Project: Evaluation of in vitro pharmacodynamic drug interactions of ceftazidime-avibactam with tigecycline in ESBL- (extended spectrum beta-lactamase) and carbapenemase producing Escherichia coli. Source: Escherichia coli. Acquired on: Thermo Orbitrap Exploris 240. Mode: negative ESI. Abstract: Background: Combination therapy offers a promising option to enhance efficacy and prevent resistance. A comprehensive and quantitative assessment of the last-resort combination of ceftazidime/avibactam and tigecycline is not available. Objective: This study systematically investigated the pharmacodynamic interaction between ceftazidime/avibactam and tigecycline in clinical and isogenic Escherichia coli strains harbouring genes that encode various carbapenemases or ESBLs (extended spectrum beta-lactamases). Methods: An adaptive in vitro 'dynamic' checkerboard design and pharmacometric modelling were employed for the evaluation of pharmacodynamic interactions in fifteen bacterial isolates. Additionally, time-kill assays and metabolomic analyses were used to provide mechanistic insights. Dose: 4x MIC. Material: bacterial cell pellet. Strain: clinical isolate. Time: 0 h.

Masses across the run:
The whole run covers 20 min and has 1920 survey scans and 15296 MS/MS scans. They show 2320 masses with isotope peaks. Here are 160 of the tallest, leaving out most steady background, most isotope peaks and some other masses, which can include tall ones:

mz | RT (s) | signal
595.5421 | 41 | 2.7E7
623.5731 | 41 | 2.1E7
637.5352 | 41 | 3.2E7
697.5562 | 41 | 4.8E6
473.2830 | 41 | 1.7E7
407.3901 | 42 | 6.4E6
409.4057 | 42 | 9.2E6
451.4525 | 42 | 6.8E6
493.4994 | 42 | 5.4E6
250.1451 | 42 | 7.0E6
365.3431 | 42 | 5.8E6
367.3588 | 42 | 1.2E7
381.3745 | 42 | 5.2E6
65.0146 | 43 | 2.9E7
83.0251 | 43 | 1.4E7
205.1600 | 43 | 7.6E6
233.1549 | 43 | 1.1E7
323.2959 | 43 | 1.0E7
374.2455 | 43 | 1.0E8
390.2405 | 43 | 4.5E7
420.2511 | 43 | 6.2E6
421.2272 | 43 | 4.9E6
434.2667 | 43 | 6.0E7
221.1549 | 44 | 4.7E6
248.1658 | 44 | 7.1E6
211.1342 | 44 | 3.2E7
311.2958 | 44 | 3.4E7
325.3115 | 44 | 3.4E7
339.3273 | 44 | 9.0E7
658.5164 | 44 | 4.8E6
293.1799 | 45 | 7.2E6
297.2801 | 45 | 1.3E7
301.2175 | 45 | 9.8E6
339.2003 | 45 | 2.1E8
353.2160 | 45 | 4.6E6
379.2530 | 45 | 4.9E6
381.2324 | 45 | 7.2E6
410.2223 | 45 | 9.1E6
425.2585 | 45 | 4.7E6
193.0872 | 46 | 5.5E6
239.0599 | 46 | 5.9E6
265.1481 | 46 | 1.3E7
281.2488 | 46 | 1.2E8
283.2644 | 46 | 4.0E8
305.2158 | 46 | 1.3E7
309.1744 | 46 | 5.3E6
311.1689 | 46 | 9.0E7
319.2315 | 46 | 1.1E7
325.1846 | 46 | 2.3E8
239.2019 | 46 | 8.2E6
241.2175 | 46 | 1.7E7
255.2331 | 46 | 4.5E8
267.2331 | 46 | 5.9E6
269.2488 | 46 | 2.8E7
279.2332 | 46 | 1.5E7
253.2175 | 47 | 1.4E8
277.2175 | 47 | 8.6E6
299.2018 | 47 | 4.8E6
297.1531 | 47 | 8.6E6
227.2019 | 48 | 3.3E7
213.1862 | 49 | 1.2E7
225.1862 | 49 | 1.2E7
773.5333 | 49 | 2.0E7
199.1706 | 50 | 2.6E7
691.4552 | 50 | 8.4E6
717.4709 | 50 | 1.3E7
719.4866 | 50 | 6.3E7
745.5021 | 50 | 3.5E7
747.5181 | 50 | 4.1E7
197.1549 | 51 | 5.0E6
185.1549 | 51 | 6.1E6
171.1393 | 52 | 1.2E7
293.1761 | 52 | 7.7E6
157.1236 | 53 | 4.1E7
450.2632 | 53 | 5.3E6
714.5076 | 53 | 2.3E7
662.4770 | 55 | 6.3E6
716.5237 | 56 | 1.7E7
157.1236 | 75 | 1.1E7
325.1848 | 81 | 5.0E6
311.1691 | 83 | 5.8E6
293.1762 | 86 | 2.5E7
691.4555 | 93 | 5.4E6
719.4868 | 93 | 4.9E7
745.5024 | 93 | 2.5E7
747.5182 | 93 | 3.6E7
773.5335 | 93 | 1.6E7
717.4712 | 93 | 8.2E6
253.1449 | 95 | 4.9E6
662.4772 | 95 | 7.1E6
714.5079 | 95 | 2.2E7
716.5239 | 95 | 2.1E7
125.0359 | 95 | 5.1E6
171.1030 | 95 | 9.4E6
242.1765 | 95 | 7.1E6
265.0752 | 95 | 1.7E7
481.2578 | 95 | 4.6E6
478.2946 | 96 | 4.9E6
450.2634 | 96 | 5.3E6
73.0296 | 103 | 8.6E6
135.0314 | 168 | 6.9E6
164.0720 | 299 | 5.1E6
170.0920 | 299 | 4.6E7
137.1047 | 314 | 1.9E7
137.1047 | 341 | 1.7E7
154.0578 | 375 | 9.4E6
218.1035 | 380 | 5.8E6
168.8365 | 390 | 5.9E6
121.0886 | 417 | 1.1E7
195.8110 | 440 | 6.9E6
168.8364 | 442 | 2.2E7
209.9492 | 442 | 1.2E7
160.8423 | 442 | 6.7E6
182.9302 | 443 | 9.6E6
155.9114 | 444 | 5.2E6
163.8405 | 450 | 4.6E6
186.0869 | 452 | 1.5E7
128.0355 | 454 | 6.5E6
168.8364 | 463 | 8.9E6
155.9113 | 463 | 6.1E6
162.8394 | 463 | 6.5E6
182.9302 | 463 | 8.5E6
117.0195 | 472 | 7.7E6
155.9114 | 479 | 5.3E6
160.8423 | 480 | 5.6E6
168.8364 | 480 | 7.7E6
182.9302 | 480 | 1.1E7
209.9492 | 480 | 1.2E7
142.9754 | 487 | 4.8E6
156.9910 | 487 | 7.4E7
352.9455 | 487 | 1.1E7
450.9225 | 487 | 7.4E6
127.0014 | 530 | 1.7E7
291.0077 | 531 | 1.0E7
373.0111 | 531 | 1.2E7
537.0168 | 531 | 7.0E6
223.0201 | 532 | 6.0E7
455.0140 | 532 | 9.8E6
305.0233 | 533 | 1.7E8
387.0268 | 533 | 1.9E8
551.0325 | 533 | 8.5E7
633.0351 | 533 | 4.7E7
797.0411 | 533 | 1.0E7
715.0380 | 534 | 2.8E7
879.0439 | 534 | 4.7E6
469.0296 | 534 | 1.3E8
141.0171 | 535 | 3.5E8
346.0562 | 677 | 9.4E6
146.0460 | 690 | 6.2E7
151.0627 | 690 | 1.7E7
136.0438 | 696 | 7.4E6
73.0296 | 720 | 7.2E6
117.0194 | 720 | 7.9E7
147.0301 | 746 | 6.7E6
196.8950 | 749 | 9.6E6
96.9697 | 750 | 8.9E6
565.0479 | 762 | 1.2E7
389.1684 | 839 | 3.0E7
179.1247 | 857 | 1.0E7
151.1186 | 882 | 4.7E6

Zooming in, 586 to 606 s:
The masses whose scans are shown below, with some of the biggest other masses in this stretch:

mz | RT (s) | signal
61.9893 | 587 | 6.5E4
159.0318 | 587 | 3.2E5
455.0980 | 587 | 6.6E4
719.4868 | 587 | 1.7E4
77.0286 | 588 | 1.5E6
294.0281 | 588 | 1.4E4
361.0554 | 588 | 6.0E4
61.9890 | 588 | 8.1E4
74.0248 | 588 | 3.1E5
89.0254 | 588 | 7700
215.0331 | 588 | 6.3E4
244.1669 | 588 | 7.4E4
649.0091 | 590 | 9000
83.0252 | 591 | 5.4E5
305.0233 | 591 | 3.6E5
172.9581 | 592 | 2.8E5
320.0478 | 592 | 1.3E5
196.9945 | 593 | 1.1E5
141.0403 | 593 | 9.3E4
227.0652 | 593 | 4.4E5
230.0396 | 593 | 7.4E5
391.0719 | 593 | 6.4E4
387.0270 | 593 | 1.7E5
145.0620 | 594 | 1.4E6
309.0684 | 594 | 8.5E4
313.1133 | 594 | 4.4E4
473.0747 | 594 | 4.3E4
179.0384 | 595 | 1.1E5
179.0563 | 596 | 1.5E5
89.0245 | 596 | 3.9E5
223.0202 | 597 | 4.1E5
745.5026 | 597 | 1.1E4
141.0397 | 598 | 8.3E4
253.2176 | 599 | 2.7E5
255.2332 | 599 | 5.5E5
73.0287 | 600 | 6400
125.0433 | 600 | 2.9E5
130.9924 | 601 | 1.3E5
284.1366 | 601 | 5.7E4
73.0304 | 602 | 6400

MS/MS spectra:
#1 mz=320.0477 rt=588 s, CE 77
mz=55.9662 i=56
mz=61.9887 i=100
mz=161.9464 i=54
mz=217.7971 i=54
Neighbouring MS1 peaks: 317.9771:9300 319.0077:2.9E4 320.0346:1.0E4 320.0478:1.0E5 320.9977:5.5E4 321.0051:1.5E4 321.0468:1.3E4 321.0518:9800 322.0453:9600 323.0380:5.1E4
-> Likely inorganic or metal-containing ion.

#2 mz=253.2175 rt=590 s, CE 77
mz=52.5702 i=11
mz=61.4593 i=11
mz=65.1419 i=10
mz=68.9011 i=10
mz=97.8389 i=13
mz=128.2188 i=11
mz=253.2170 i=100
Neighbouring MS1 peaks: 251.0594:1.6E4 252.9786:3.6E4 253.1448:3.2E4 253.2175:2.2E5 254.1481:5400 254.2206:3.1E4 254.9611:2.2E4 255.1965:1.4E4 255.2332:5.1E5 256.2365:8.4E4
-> Composition C16H29O2-; not identified further. A better scan would help confirm this.

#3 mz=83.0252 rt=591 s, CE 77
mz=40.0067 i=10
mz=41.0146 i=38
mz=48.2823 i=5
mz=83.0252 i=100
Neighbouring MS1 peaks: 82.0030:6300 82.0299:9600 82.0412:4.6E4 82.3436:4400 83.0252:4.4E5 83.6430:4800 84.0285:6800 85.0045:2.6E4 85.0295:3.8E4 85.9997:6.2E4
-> Likely formula C3H4N2O ([M-H]-, ion C3H3N2O-).
Structure candidates for C3H4N2O [M-H]-, most likely first: 45% N-cyanoacetamide, CC(=O)NC#N | 55% none of these

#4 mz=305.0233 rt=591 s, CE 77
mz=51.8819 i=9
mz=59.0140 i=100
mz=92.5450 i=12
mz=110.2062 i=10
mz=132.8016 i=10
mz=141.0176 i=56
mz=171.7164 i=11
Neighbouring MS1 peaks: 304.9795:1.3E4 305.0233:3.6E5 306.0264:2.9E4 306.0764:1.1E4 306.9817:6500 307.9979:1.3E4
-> Probably not a sample metabolite as such: salt cluster ion, C8H12O8Na3-.

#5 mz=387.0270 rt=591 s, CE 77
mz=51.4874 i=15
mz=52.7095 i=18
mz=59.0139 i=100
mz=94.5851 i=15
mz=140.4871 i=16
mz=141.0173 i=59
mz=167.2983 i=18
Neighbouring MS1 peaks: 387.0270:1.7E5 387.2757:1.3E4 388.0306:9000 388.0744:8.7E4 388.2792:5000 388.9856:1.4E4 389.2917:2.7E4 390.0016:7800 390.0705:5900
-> Probably not a sample metabolite as such: salt cluster ion, C10H15O10Na4-.

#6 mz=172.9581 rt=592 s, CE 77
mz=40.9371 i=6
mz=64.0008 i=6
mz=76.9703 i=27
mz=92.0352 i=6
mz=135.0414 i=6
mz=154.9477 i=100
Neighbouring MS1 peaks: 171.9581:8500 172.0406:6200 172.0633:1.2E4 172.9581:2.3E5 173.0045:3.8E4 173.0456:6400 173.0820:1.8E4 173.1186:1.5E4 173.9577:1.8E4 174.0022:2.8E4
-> Composition C2H5O5S2-; not identified further. A better scan would help confirm this.
Fragment ions: 76.9703: CHO2S- (CH4O3S lost) | 154.9477: C2H3O4S2- (H2O lost)

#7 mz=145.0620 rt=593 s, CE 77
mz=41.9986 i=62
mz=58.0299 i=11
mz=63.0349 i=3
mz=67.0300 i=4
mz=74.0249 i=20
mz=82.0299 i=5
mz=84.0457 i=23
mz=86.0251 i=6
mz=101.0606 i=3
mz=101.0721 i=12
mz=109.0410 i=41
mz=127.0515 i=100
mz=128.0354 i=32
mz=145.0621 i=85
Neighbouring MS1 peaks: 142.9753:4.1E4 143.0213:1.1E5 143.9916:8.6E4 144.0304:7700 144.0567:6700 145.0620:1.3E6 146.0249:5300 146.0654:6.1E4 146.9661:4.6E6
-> Putatively Glutamine (C5H10N2O3, [M-H]-): N=C(O)CCC(N)C(=O)O The spectrum does not separate it from Ala-gly (CC(N)C(O)=NCC(=O)O).
Fragment ions: 41.9986: CNO- | 58.0299: C2H4NO- (C3H5NO2 lost) | 67.0300: C3H3N2- (C2H6O3 lost) | 74.0249: C2H4NO2- (C3H5NO lost) | 82.0299: C4H4NO- (CH5NO2 lost) | 84.0457: C4H6NO- (CH3NO2 lost) | 86.0251: C3H4NO2- (C2H5NO lost) | 101.0721: C4H9N2O- (CO2 lost) | 109.0410: C5H5N2O- (2 H2O lost) | 127.0515: C5H7N2O2- (H2O lost) | 128.0354: C5H6NO3- (NH3 lost) | 145.0621: C5H9N2O3- (precursor)

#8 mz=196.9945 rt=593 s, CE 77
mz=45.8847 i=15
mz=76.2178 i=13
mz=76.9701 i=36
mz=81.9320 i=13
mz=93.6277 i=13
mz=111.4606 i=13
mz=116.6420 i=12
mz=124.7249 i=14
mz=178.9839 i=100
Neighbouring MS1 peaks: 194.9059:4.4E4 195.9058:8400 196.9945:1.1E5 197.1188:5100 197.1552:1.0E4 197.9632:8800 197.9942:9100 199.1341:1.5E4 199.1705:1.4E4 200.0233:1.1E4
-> Tentative composition C5H9O4S2-.
Fragment ions: 76.9701: CHO2S- | 178.9839: C5H7O3S2- (H2O lost)

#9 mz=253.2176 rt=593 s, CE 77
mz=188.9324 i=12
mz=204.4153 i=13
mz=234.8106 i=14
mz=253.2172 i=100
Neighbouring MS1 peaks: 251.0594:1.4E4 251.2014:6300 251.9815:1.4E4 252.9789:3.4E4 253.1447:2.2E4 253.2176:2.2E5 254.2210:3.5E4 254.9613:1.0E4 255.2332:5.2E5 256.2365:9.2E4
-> Composition C16H29O2-; not identified further. A better scan would help confirm this.

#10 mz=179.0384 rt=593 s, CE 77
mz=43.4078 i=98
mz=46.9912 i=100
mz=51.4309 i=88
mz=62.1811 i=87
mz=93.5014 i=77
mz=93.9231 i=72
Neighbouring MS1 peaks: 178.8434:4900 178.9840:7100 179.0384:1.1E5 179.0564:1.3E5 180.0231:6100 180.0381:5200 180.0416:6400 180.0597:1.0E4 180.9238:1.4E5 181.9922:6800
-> Composition C6H11O4S-; not identified further. A better scan would help confirm this. Some main peaks are unassigned, so the spectrum may be mixed. The spectrum may be mixed.

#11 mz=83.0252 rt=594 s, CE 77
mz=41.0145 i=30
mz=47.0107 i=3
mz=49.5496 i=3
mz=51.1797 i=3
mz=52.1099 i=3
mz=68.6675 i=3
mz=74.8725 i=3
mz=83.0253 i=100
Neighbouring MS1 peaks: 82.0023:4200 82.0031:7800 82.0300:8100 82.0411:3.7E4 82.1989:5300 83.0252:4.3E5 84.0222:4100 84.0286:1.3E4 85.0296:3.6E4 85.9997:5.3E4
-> Composition C3H3N2O-; not identified further. A better scan would help confirm this.
Structure candidates for C3H4N2O [M-H]-, most likely first: 26% 1,3-Dihydroimidazol-2-one, O=c1[nH]cc[nH]1 | 5% 4H-1,3-oxazol-5-imine, N=C1CN=CO1 | 4% Cyanoacetamide, N#CCC(N)=O | 65% none of these

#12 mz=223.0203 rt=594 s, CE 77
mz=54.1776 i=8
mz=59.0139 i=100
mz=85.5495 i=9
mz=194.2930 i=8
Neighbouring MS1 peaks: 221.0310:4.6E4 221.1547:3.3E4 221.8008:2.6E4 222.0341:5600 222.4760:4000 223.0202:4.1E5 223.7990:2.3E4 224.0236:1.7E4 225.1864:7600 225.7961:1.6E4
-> Probably not a sample metabolite as such: salt cluster ion, C6H9O6Na2-. A better scan would help confirm this.

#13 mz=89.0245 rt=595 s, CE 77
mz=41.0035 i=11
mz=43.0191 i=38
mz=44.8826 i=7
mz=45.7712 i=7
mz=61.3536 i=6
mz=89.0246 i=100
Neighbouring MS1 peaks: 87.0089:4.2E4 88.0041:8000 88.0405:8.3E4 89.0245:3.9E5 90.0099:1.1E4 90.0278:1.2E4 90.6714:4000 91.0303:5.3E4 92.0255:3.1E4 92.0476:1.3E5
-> Composition C3H5O3-; not identified further.
Fragment ions: 41.0035: C2HO- (CH4O2 lost) | 43.0191: C2H3O- (CH2O2 lost) | 89.0246: C3H5O3- (precursor)

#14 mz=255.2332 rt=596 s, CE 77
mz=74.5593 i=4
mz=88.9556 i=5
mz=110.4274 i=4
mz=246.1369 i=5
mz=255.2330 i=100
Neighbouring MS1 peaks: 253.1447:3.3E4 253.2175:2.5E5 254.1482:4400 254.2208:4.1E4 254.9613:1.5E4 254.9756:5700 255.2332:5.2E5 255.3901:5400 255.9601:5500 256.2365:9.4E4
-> Composition C16H31O2-; not identified further. A better scan would help confirm this.

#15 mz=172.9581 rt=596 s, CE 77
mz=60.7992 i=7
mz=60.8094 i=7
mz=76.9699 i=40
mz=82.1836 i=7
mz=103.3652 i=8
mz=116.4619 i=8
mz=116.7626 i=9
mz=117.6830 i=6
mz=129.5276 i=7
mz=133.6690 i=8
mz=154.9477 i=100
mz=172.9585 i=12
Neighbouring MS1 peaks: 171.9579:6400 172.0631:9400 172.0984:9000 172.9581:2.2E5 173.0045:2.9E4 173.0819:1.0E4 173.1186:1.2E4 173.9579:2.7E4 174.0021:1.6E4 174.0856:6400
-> Composition C2H5O5S2-; not identified further. A better scan would help confirm this.
Fragment ions: 76.9699: CHO2S- (CH4O3S lost) | 154.9477: C2H3O4S2- (H2O lost) | 172.9585: C2H5O5S2- (precursor)

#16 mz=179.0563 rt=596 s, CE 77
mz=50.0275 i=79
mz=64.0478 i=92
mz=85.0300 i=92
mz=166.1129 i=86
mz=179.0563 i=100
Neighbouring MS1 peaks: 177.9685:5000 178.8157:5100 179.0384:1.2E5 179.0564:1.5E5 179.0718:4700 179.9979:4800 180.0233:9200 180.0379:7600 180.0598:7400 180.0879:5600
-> Composition C6H11O6-; not identified further. Some main peaks are unassigned, so the spectrum may be mixed.

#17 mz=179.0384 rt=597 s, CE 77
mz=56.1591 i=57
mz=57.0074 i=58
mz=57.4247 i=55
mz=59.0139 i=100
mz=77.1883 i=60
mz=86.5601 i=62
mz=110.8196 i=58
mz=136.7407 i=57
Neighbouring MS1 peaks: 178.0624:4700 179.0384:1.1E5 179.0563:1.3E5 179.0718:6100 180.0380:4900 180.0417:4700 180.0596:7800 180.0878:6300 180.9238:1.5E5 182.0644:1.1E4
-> Composition C6H11O4S-; not identified further. A better scan would help confirm this. Some main peaks are unassigned, so the spectrum may be mixed. The spectrum may be mixed.

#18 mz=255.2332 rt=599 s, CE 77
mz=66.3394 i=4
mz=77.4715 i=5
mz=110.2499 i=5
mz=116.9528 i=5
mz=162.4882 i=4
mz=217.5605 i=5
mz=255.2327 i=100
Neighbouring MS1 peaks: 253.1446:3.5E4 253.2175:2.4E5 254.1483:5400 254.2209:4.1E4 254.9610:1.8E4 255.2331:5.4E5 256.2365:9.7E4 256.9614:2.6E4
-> Composition C16H31O2-; not identified further. A better scan would help confirm this.

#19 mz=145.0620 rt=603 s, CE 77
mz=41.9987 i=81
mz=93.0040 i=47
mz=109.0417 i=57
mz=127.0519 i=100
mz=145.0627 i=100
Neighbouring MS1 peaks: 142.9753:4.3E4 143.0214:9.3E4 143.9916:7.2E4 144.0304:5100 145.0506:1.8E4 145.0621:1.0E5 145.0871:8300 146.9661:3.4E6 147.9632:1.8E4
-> Composition C5H9N2O3-; not identified further.
Fragment ions: 41.9987: CNO- | 109.0417: C5H5N2O- (2 H2O lost) | 127.0519: C5H7N2O2- (H2O lost) | 145.0627: C5H9N2O3- (precursor)

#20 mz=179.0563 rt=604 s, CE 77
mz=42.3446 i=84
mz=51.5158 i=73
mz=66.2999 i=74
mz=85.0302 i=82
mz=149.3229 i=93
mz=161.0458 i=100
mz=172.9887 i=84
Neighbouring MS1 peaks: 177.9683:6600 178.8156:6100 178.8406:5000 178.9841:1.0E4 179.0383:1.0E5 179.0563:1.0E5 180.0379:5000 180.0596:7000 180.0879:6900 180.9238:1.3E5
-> Likely formula C6H12O6 ([M-H]-, ion C6H11O6-). Some main peaks are unassigned, so the spectrum may be mixed. The spectrum may be mixed.

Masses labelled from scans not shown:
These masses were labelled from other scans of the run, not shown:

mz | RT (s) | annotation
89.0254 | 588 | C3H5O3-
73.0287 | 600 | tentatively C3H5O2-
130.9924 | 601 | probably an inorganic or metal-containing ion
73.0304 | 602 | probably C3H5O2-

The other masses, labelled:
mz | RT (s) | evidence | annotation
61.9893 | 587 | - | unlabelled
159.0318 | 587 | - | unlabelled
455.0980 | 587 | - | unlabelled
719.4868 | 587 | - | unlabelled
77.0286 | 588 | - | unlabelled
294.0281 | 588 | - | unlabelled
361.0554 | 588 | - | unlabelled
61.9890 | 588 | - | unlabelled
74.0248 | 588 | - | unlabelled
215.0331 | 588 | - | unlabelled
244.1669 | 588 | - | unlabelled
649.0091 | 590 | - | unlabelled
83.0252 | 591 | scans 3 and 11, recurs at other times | probably C3H4N2O [M-H]- (perhaps background, or a peak's tail)
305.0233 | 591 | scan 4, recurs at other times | probably a salt cluster ion (perhaps background, or a peak's tail)
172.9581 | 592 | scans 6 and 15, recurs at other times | probably C2H5O5S2- (perhaps background, or a peak's tail)
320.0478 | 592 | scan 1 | probably an inorganic or metal-containing ion
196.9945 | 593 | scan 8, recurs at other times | tentatively C5H9O4S2- (perhaps background, or a peak's tail)
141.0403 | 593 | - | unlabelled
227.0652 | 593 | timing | probably [M-H+CH3COONa]- of the molecule that gives 145.0620 (putatively Glutamine or an isomer)
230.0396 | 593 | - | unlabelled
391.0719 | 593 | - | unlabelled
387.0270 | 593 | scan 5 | probably a salt cluster ion
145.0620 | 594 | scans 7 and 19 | putatively Glutamine or an isomer, C5H10N2O3 [M-H]-
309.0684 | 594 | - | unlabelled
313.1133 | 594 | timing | probably [2M+Na-2H]- of the molecule that gives 145.0620 (putatively Glutamine or an isomer)
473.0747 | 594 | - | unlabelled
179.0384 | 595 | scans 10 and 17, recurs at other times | probably C6H11O4S- (the spectrum may be mixed) (perhaps background, or a peak's tail)
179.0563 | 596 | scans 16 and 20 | probably C6H12O6 [M-H]- (the spectrum may be mixed)
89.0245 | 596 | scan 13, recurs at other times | C3H5O3- (perhaps background, or a peak's tail)
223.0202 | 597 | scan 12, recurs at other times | probably a salt cluster ion (perhaps background, or a peak's tail)
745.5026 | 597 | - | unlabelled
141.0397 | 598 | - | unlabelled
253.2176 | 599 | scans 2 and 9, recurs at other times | probably C16H29O2- (perhaps background, or a peak's tail)
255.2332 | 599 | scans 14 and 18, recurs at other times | probably C16H31O2- (perhaps background, or a peak's tail)
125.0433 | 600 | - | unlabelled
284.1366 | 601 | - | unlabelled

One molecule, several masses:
- At 594 s, 3 masses probably come from one molecule, putatively Glutamine or an isomer (C5H10N2O3): 145.0620 [M-H]-, 227.0652 [M-H+CH3COONa]- and 313.1133 [2M+Na-2H]-.